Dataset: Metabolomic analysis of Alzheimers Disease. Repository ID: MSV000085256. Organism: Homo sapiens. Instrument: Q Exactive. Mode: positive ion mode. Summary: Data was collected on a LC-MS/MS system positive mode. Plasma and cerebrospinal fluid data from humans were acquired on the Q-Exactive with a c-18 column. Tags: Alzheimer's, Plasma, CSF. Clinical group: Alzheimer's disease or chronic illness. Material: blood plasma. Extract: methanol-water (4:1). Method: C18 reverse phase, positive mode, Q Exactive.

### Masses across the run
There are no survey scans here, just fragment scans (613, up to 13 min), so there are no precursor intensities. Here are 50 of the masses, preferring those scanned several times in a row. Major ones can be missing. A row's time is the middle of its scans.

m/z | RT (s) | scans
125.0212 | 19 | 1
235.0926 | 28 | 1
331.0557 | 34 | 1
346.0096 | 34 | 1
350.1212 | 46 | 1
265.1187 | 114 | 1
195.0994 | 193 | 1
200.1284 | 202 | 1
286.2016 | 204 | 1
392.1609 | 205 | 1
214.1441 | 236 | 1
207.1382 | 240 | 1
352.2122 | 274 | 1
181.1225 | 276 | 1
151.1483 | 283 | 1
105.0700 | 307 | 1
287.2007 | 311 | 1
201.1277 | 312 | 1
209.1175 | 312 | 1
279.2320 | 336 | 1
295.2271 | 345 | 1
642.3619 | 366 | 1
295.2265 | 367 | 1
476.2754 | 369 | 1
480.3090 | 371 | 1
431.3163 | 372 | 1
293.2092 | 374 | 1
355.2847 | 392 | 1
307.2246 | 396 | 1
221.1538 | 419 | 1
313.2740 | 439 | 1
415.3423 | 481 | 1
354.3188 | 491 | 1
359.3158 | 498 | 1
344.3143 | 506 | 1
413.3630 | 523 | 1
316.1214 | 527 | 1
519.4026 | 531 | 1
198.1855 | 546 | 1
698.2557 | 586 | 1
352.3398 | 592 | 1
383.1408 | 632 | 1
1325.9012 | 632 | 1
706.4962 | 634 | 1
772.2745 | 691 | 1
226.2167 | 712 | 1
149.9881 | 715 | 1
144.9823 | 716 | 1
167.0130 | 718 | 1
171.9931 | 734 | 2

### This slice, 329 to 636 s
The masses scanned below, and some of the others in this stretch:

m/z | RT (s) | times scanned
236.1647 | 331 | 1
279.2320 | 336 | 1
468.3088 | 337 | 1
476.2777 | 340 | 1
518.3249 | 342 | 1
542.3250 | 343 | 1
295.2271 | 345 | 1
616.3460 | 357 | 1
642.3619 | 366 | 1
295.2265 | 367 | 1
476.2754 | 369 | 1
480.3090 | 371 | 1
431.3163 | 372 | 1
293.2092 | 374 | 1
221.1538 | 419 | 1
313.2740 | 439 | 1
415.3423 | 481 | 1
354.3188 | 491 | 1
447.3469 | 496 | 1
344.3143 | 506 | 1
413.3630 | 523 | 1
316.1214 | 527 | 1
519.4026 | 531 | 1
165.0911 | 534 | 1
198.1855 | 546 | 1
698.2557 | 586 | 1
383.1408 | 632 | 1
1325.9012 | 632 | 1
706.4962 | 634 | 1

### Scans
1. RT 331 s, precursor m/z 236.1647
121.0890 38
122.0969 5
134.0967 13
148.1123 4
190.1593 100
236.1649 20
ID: Likely formula C14H21NO2 ([M+H]+, ion C14H22NO2+). (p = 1.00). Likely class: Carboxylic acids and derivatives.
Annotated peaks: m/z 236.1649 C14H22NO2+ precursor | m/z 190.1593 C13H20N+ (CH2O2 lost) | m/z 134.0967 C9H12N+ (C5H10O2 lost) | m/z 122.0969 C8H12N+ (C6H10O2 lost) | m/z 121.0890 C8H11N+•
Possible structures for C14H21NO2 [M+H]+ (probability): 2-(2,6-dimethylanilino)-4-methylpentanoic acid, Cc1cccc(C)c1NC(CC(C)C)C(=O)O 11% | 2-(3,5-dimethylanilino)-4-methylpentanoic acid, Cc1cc(C)cc(NC(CC(C)C)C(=O)O)c1 6% | none of these 83%

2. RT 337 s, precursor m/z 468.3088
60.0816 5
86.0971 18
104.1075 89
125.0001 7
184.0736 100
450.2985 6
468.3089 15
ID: [M+H]+ of LPC 14:0, C22H46NO7P (rule-based lipid annotation).
Annotated peaks: m/z 468.3089 C22H47NO7P+ precursor | m/z 184.0736 C5H15NO4P+ | m/z 125.0001 C2H6O4P+ | m/z 104.1075 C5H14NO+ | m/z 86.0971 C5H12N+ | m/z 60.0816 C3H10N+

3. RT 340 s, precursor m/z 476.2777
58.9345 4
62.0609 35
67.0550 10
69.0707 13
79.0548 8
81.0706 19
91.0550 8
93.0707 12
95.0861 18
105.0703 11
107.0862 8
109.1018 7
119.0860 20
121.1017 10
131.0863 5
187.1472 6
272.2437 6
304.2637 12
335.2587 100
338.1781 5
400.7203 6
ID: [M+H]+ of LPE 18:3, C23H42NO7P (rule-based lipid annotation).
Annotated peaks: m/z 335.2587 C21H35O3+ (C2H8NO4P lost) | m/z 131.0863 C10H11+ | m/z 121.1017 C9H13+ | m/z 119.0860 C9H11+ | m/z 109.1018 C8H13+ | m/z 107.0862 C8H11+ | m/z 105.0703 C8H9+ | m/z 95.0861 C7H11+ | m/z 93.0707 C7H9+ | m/z 91.0550 C7H7+ | m/z 81.0706 C6H9+ | m/z 79.0548 C6H7+ | m/z 69.0707 C5H9+ | m/z 67.0550 C5H7+ | m/z 62.0609 C2H8NO+

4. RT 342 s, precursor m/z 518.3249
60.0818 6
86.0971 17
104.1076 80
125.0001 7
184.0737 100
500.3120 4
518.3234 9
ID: Fragments are those of a lysophosphatidylcholine. Mass fits LPC 18:3, C26H48NO7P, as [M+H]+.
Annotated peaks: m/z 518.3234 C26H49NO7P+ precursor | m/z 184.0737 C5H15NO4P+ | m/z 125.0001 C2H6O4P+ | m/z 104.1076 C5H14NO+ | m/z 86.0971 C5H12N+ | m/z 60.0818 C3H10N+

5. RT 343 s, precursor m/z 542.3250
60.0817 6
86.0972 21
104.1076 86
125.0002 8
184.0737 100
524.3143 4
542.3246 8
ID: Fragments are those of a lysophosphatidylcholine. Mass fits LPC 20:5, C28H48NO7P, as [M+H]+.
Annotated peaks: m/z 542.3246 C28H49NO7P+ precursor | m/z 184.0737 C5H15NO4P+ | m/z 125.0002 C2H6O4P+ | m/z 104.1076 C5H14NO+ | m/z 86.0972 C5H12N+ | m/z 60.0817 C3H10N+

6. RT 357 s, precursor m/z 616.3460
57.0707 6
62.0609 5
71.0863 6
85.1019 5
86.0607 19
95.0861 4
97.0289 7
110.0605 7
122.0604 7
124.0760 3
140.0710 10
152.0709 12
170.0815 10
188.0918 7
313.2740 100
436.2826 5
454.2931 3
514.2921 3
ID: Likely formula C27H54NO12P ([M+H]+, ion C27H55NO12P+).

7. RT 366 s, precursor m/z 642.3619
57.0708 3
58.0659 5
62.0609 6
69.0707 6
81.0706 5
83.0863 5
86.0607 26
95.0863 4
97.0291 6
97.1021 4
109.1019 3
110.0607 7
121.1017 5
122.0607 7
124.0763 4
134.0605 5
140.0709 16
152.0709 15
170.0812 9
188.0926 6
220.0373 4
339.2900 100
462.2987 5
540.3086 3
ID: Fragments with one fitting formula: 152.0709 C8H10NO2+, 140.0709 C7H10NO2+, 122.0607 C7H8NO+, 110.0607 C6H8NO+, 97.0291 C5H5O2+, 86.0607 C4H8NO+. Ranked ion formulas (unconfirmed): C29H57NO12P+, score 0.39; C34H53NNaO9+, score 0.19.

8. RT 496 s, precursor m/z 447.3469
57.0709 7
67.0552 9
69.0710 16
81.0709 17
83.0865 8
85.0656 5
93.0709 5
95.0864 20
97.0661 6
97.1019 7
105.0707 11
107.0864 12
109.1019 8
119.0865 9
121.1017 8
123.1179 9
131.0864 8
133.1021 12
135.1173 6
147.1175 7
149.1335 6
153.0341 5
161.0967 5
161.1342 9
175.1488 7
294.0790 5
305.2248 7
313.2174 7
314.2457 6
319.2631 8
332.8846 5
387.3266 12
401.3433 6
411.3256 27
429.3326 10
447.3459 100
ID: Losses from the precursor: CH2O2 to 401.3433, C2H4O2 to 387.3266. Fragments with one fitting formula: 149.1335 C11H17+, 147.1175 C11H15+, 135.1173 C10H15+, 133.1021 C10H13+, 131.0864 C10H11+, 121.1017 C9H13+, 119.0865 C9H11+, 109.1019 C8H13+, 107.0864 C8H11+, 105.0707 C8H9+, 97.1019 C7H13+, 85.0656 C5H9O+.

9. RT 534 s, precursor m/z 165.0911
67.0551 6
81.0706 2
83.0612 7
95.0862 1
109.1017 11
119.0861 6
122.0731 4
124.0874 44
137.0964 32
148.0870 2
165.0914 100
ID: Composition C10H13O2+; not identified further. (p = 1.00).
Annotated peaks: m/z 165.0914 C10H13O2+ precursor | m/z 137.0964 C9H13O+ (CO lost) | m/z 119.0861 C9H11+ (CH2O2 lost) | m/z 109.1017 C8H13+ (C2O2 lost) | m/z 81.0706 C6H9+ (C4H4O2 lost) | m/z 67.0551 C5H7+ (C5H6O2 lost)
Possible structures for C10H12O2 [M+H]+ (probability): Duroquinone, CC1=C(C)C(=O)C(C)=C(C)C1=O 30% | none of these 70%

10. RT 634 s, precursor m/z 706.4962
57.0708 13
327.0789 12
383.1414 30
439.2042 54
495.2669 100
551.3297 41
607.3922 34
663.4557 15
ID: Ranked ion formulas (unconfirmed): C44H69NO4P+, score 0.12.

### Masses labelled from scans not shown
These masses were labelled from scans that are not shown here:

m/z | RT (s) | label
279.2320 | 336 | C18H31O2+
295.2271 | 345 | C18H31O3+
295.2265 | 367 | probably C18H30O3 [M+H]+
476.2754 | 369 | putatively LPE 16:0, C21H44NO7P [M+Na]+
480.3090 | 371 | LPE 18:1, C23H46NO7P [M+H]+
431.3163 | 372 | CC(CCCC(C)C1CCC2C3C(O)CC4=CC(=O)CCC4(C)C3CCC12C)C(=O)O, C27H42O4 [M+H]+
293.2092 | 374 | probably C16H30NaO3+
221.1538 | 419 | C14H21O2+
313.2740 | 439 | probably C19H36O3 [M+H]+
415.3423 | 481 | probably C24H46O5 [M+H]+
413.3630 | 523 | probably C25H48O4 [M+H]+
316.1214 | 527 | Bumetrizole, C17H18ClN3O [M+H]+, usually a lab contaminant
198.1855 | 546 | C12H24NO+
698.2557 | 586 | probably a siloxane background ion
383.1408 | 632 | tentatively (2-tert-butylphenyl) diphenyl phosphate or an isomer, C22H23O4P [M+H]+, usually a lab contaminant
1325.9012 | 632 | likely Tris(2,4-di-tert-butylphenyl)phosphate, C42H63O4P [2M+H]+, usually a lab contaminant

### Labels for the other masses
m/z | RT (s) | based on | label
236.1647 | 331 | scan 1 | probably C14H21NO2 [M+H]+
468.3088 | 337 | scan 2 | LPC 14:0, C22H46NO7P [M+H]+
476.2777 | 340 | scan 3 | LPE 18:3, C23H42NO7P [M+H]+
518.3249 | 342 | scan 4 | LPC 18:3, C26H48NO7P [M+H]+
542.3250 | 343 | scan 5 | LPC 20:5, C28H48NO7P [M+H]+
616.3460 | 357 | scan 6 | probably C27H54NO12P [M+H]+
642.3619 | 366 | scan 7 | unassigned
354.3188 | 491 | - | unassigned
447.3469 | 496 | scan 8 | unassigned
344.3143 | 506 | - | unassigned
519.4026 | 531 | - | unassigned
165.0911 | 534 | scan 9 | C10H13O2+
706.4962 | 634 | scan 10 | unassigned